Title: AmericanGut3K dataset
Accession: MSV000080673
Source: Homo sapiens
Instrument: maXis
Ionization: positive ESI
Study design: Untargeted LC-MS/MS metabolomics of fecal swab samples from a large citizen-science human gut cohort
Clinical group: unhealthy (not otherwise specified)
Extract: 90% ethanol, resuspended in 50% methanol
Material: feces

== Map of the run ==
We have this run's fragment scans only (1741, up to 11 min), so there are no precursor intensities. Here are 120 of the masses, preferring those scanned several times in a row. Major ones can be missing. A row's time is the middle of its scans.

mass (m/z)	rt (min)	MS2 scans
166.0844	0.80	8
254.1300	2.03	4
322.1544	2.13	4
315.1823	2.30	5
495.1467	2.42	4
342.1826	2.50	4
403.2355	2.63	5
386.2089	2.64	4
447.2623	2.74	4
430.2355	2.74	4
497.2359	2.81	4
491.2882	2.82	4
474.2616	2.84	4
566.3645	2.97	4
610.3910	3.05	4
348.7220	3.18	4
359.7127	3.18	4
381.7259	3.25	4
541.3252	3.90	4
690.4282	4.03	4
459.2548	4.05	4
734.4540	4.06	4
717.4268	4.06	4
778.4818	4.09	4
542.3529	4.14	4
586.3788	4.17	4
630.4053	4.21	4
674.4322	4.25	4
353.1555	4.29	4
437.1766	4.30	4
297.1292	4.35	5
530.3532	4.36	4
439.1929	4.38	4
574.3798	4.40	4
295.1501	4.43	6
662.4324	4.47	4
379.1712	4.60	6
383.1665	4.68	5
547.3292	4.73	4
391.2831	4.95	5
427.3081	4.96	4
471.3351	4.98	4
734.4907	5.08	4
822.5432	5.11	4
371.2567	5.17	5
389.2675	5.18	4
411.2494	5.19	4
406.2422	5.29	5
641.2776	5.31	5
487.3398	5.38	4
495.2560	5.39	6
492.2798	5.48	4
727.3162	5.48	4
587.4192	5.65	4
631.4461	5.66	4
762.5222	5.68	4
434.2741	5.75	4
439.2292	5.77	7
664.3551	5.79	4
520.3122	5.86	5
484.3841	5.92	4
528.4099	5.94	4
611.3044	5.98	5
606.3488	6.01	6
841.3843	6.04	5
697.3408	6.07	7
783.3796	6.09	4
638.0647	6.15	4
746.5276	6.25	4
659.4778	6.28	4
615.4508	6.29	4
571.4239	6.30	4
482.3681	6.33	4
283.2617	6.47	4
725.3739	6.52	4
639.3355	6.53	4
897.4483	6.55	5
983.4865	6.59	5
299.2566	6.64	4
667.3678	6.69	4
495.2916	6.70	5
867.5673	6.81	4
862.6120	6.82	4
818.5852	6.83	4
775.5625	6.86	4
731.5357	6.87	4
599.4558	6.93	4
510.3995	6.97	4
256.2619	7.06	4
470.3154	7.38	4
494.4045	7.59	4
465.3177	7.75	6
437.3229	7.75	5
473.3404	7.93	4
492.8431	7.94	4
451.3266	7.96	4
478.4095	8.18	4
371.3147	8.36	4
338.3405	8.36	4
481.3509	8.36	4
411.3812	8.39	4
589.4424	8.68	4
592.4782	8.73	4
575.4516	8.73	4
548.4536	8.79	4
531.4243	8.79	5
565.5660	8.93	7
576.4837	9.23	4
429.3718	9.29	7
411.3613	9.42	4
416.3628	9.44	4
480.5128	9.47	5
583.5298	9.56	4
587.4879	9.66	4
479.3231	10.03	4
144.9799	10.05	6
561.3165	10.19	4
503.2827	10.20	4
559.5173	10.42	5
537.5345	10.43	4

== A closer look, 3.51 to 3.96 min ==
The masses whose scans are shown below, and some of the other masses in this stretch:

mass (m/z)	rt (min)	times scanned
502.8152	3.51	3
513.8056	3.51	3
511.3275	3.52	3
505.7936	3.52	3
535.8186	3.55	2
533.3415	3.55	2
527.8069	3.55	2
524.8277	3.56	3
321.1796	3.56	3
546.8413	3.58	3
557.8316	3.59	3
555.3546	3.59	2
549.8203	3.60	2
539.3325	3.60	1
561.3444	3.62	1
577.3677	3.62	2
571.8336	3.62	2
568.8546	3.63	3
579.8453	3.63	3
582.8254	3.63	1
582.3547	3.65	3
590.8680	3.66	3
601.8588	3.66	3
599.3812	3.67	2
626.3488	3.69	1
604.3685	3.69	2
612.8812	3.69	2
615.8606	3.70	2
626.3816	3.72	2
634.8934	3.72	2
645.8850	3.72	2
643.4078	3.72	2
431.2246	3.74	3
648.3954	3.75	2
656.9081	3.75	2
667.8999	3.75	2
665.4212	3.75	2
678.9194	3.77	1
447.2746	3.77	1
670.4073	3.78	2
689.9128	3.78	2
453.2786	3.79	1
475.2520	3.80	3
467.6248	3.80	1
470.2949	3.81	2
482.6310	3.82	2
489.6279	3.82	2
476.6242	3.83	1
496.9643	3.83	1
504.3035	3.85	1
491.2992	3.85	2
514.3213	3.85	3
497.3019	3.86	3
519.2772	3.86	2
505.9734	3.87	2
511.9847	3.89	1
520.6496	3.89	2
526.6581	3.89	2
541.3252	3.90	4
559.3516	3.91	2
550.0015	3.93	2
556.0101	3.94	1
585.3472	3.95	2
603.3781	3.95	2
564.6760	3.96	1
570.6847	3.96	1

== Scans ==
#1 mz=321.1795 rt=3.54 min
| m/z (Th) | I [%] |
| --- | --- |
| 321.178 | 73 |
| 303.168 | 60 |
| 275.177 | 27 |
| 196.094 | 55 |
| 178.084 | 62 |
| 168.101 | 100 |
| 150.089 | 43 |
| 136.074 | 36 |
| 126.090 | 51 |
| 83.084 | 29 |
Tentative composition C17H25N2O4+. This scan alone may not settle the call.

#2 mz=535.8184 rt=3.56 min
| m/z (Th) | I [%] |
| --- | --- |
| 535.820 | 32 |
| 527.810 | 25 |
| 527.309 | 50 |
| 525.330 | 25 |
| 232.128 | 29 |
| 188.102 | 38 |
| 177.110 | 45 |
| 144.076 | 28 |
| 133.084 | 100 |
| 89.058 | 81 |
By mass alone: 144.076 C5H10N3O2+.

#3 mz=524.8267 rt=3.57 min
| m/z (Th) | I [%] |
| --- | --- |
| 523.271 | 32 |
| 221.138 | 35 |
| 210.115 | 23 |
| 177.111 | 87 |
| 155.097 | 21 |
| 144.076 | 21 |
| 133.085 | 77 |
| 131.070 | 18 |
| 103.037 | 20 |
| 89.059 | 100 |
By mass alone: 144.076 C5H10N3O2+, 89.059 C4H9O2+. Commonly read as 89.059 (polyethylene glycol unit), though other structures fit.

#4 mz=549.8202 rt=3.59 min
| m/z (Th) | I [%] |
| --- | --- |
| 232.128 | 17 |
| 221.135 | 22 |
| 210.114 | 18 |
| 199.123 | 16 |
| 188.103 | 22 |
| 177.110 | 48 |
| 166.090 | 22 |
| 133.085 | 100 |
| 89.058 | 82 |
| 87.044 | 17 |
By mass alone: 87.044 C4H7O2+.

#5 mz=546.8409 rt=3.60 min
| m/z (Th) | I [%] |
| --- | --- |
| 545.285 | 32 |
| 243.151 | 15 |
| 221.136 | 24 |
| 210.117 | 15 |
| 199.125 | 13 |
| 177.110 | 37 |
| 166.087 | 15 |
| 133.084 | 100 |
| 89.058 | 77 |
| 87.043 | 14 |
By mass alone: 166.087 C9H12NO2+, 87.043 C4H7O2+.

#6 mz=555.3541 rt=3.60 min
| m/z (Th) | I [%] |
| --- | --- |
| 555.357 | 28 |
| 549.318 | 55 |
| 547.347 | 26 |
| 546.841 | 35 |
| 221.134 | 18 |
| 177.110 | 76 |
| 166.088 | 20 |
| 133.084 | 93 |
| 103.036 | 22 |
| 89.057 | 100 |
Tentative composition C30H51O9+. This scan alone may not settle the call. Some main peaks are unassigned, so the spectrum may be mixed.

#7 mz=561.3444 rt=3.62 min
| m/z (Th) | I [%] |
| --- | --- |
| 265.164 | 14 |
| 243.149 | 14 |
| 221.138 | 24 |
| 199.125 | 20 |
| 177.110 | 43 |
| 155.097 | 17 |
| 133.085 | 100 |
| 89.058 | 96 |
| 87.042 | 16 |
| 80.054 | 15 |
Tentative composition C25H53O13+.

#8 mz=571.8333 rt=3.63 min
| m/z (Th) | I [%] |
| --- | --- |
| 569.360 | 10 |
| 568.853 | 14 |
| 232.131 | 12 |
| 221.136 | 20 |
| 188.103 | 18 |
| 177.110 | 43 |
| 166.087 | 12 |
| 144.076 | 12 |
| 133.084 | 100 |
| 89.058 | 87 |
By mass alone: 166.087 C9H12NO2+.

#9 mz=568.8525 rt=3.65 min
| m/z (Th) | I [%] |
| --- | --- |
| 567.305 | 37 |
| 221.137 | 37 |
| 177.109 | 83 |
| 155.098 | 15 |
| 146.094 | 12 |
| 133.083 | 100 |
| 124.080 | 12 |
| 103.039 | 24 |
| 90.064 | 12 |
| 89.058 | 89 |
By mass alone: 103.039 C4H7O3+.

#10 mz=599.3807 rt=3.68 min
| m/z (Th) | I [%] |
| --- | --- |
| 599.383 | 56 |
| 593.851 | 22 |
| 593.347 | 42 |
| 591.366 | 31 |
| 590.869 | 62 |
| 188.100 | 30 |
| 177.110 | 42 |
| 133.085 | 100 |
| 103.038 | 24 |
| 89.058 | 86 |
By mass alone: 103.038 C4H7O3+.

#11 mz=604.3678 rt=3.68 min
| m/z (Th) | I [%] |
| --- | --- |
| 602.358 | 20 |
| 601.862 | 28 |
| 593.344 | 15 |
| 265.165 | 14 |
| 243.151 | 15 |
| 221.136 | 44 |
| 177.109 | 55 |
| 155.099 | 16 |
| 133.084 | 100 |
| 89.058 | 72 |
Tentative composition C30H54NO11+. This scan alone may not settle the call. Some main peaks are unassigned, so the spectrum may be mixed.

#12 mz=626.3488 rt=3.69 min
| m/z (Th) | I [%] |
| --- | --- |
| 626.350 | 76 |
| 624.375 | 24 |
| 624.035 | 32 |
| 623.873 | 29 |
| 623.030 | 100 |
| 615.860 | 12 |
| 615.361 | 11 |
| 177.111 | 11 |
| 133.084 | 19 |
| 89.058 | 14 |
Tentative composition C30H53NNaO11+. This ion alone may not settle the call. Some main peaks are unassigned, so the spectrum may be mixed.

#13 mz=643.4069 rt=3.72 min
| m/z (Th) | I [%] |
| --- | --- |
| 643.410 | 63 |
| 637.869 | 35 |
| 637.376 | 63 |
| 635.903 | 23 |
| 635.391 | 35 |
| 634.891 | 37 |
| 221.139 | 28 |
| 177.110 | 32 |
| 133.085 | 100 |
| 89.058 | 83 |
Unknown.

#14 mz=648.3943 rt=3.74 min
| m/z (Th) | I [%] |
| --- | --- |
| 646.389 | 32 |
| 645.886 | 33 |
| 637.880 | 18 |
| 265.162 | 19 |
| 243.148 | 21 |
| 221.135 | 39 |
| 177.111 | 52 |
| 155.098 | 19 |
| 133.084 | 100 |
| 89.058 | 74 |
Tentative composition C32H58NO12+. This scan alone may not settle the call. Some main peaks are unassigned, so the spectrum may be mixed.

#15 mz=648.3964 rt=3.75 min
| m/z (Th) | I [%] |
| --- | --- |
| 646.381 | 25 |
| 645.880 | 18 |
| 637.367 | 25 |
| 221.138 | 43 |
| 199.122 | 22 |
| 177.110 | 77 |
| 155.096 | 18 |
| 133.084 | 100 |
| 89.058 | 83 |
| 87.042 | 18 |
Tentative composition C32H58NO12+. This scan alone may not settle the call. Some main peaks are unassigned, so the spectrum may be mixed.

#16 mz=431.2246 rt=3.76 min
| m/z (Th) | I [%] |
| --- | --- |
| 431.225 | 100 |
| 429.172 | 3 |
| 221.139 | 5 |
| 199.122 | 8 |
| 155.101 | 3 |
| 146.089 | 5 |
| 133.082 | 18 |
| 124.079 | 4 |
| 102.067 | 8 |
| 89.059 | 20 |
Tentative composition C19H36NaO9+. This ion alone may not settle the call.

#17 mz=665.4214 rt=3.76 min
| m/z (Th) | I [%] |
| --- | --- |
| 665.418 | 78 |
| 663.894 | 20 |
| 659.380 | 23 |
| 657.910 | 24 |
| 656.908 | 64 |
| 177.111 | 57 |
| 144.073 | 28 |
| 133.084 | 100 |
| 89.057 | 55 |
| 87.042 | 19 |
Tentative composition C32H66KO11+. This scan alone may not settle the call. Some main peaks are unassigned, so the spectrum may be mixed.

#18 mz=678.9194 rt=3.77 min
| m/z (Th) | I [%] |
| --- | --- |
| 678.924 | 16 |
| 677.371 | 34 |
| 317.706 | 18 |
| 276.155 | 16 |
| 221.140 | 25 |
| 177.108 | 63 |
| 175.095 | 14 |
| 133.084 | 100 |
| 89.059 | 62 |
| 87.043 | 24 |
By mass alone: 89.059 C4H9O2+. Commonly read as 89.059 (polyethylene glycol unit), though other structures fit.

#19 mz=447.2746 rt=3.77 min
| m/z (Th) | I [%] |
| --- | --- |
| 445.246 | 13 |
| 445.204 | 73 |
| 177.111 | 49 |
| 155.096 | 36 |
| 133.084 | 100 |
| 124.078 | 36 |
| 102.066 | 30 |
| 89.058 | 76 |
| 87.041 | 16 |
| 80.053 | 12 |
Tentative composition C26H39O6+. This ion alone may not settle the call. Some main peaks are unassigned, so the spectrum may be mixed.

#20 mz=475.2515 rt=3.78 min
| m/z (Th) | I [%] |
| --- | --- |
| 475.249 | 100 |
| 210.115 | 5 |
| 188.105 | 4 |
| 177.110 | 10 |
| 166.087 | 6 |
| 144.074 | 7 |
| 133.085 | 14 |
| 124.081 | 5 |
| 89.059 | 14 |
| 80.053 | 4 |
Tentative composition C21H40NaO10+. This ion alone may not settle the call.

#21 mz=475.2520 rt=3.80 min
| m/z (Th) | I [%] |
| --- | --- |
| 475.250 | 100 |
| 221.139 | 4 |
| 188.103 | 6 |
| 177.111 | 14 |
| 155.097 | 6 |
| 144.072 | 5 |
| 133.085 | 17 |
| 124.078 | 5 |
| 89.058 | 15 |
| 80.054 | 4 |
Tentative composition C21H40NaO10+. This ion alone may not settle the call.

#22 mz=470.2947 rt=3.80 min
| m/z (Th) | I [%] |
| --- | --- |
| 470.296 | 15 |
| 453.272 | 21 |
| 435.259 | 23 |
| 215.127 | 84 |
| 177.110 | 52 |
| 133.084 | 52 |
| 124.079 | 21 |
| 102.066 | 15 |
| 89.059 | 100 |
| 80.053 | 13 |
Ion C21H44NO10+, likely [M+NH4]+ of C21H40O10; structure open. This scan alone may not settle the call.
Possible structures for C21H40O10 [M+NH4]+ (probability):
- 0.14 O=C(O)CCCCCCCC(=O)OCCOCCOCCOCCOCCOCCO (in silico)
- 0.86 something else
Annotated peaks:
- 470.296: C21H44NO10+ (precursor)
- 435.259: C21H39O9+
- 215.127: C11H19O4+
- 89.059: C4H9O2+

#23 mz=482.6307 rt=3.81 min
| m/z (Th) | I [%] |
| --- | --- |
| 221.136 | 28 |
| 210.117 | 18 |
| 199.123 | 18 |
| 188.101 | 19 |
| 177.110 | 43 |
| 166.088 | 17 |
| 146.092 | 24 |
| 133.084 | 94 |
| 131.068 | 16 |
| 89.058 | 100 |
Not annotated.

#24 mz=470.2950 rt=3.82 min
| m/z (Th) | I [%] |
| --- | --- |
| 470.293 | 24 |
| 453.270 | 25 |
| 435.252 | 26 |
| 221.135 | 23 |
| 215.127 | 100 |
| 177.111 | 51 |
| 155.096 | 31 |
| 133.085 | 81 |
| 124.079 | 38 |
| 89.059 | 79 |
Ion C21H44NO10+, likely [M+NH4]+ of C21H40O10; structure open. This scan alone may not settle the call.
Possible structures for C21H40O10 [M+NH4]+ (probability):
- 0.14 O=C(O)CCCCCCCC(=O)OCCOCCOCCOCCOCCOCCO (in silico)
- 0.86 something else
Annotated peaks:
- 470.293: C21H44NO10+ (precursor)
- 453.270: C21H41O10+
- 215.127: C11H19O4+
- 89.059: C4H9O2+

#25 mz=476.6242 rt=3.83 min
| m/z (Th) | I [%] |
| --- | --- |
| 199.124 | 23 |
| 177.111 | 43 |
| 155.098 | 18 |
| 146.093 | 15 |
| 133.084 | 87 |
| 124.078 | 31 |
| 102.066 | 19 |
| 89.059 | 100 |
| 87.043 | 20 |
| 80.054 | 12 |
By mass alone: 102.066 C3H8N3O+, 89.059 C4H9O2+, 87.043 C4H7O2+. Commonly read as 89.059 (polyethylene glycol unit), though other structures fit.

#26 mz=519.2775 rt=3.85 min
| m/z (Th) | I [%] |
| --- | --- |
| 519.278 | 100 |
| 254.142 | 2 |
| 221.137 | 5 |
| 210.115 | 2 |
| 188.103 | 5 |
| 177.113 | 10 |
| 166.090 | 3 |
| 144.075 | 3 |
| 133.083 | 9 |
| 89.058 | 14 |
Tentative composition C25H43O11+. This scan alone may not settle the call.

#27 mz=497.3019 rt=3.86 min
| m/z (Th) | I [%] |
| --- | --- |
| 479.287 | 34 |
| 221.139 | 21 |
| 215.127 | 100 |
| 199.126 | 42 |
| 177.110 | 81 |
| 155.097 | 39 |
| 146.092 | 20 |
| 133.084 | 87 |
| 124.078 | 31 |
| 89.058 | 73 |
By mass alone: 146.092 C5H12N3O2+.

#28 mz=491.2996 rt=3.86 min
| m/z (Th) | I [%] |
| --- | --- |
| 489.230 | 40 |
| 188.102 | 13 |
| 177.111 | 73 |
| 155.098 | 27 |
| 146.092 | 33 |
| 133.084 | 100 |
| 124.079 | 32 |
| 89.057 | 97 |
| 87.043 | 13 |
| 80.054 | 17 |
Tentative composition C28H43O7+. This scan alone may not settle the call. Some main peaks are unassigned, so the spectrum may be mixed.

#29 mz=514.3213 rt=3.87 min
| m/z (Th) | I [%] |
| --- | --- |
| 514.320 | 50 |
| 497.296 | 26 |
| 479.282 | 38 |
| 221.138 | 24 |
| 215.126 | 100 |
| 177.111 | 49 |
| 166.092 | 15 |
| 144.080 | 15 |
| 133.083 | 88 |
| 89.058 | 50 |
Tentative composition C23H48NO11+. This scan alone may not settle the call.

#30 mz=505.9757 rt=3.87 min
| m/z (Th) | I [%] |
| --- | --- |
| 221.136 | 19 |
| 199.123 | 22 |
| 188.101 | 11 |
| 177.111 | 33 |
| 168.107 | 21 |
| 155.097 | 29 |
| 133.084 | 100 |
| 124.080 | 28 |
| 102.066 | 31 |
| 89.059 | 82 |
By mass alone: 89.059 C4H9O2+. Commonly read as 89.059 (polyethylene glycol unit), though other structures fit.

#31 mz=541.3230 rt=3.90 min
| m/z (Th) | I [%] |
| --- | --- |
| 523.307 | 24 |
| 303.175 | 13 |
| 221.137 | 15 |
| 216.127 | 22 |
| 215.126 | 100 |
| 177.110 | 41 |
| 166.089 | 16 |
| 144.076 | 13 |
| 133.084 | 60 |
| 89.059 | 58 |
Ion C25H49O12+, likely [M+H]+ of C25H48O12; structure open. This scan alone may not settle the call.
Possible structures for C25H48O12 [M+H]+ (probability):
- 0.15 O=C(O)CCCCCCCC(=O)OCCOCCOCCOCCOCCOCCOCCOCCO (in silico)
- 0.85 something else
Annotated peaks:
- 523.307: C25H47O11+
- 221.137: C10H21O5+
- 215.126: C11H19O4+
- 89.059: C4H9O2+

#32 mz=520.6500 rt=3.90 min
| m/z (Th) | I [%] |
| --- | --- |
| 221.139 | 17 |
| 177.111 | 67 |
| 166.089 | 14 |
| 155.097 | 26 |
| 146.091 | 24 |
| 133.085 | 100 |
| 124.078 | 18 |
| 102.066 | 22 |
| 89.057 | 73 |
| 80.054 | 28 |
By mass alone: 146.091 C5H12N3O2+.

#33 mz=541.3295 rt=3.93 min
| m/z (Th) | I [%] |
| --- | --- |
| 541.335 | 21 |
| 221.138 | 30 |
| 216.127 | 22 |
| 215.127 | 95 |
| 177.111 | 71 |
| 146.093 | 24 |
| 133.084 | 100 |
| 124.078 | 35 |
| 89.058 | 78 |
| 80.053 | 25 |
No annotation.

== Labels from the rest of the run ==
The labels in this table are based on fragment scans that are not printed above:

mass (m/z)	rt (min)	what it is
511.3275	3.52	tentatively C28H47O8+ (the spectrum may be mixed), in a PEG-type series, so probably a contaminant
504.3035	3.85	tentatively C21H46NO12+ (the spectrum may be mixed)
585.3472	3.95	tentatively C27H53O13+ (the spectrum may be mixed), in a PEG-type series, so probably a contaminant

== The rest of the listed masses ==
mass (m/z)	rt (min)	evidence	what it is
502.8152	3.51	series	likely a PEG-type polymer or detergent, in a series with steps of C2H4O
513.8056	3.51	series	likely a PEG-type polymer or detergent, in a series with steps of C2H4O
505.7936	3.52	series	likely a PEG-type polymer or detergent, in a series with steps of C2H4O
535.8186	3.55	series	likely a PEG-type polymer or detergent, in a series with steps of C2H4O
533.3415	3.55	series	likely a PEG-type polymer or detergent, in a series with steps of C2H4O
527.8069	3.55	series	likely a PEG-type polymer or detergent, in a series with steps of C2H4O
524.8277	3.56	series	likely a PEG-type polymer or detergent, in a series with steps of C2H4O
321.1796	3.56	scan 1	tentatively C17H25N2O4+
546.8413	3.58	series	likely a PEG-type polymer or detergent, in a series with steps of C2H4O
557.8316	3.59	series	likely a PEG-type polymer or detergent, in a series with steps of C2H4O
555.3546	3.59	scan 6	tentatively C30H51O9+ (the spectrum may be mixed), in a PEG-type series, so probably a contaminant
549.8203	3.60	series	likely a PEG-type polymer or detergent, in a series with steps of C2H4O
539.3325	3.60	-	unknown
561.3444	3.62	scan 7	tentatively C25H53O13+
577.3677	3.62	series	likely a PEG-type polymer or detergent, in a series with steps of C2H4O
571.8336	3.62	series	likely a PEG-type polymer or detergent, in a series with steps of C2H4O
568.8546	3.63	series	likely a PEG-type polymer or detergent, in a series with steps of C2H4O
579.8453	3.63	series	likely a PEG-type polymer or detergent, in a series with steps of C2H4O
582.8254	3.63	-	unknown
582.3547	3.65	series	likely a PEG-type polymer or detergent, in a series with steps of C2H4O
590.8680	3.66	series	likely a PEG-type polymer or detergent, in a series with steps of C2H4O
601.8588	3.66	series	likely a PEG-type polymer or detergent, in a series with steps of C2H4O
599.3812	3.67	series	likely a PEG-type polymer or detergent, in a series with steps of C2H4O
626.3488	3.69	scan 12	tentatively C30H53NNaO11+ (the spectrum may be mixed)
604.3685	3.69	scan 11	tentatively C30H54NO11+ (the spectrum may be mixed), in a PEG-type series, so probably a contaminant
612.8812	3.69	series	likely a PEG-type polymer or detergent, in a series with steps of C2H4O
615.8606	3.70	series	likely a PEG-type polymer or detergent, in a series with steps of C2H4O
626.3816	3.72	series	likely a PEG-type polymer or detergent, in a series with steps of C2H4O
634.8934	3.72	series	likely a PEG-type polymer or detergent, in a series with steps of C2H4O
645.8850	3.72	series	likely a PEG-type polymer or detergent, in a series with steps of C2H4O
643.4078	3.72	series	likely a PEG-type polymer or detergent, in a series with steps of C2H4O
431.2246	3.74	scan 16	tentatively C19H36NaO9+
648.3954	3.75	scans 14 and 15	tentatively C32H58NO12+ (the spectrum may be mixed), in a PEG-type series, so probably a contaminant
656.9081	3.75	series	likely a PEG-type polymer or detergent, in a series with steps of C2H4O
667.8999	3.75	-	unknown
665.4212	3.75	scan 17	tentatively C32H66KO11+ (the spectrum may be mixed)
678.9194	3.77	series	likely a PEG-type polymer or detergent, in a series with steps of C2H4O
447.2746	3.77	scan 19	tentatively C26H39O6+ (the spectrum may be mixed), in a PEG-type series, so probably a contaminant
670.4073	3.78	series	likely a PEG-type polymer or detergent, in a series with steps of C2H4O
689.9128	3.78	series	likely a PEG-type polymer or detergent, in a series with steps of C2H4O
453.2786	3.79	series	likely a PEG-type polymer or detergent, in a series with steps of C2H4O
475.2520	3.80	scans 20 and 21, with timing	probably [M+Na]+ of the molecule that gives 470.2949 (C21H40O10)
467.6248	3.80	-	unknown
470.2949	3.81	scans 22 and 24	probably C21H40O10 [M+NH4]+
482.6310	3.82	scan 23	unknown
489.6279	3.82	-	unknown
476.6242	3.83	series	likely a PEG-type polymer or detergent, in a series with steps of C2H4O
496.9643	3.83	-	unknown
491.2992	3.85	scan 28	tentatively C28H43O7+ (the spectrum may be mixed), in a PEG-type series, so probably a contaminant
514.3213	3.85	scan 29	tentatively C23H48NO11+
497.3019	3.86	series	likely a PEG-type polymer or detergent, in a series with steps of C2H4O
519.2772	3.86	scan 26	tentatively C25H43O11+
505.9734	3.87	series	likely a PEG-type polymer or detergent, in a series with steps of C2H4O
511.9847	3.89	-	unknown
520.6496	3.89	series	likely a PEG-type polymer or detergent, in a series with steps of C2H4O
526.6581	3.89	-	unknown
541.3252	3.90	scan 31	probably C25H48O12 [M+H]+, in a PEG-type series, so probably a contaminant
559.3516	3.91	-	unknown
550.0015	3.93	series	likely a PEG-type polymer or detergent, in a series with steps of C2H4O
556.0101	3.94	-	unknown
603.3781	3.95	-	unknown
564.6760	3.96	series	likely a PEG-type polymer or detergent, in a series with steps of C2H4O
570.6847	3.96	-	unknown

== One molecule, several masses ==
- At 3.81 min, 2 masses probably come from one molecule, C21H40O10: 470.2949 [M+NH4]+ and 475.2520 [M+Na]+.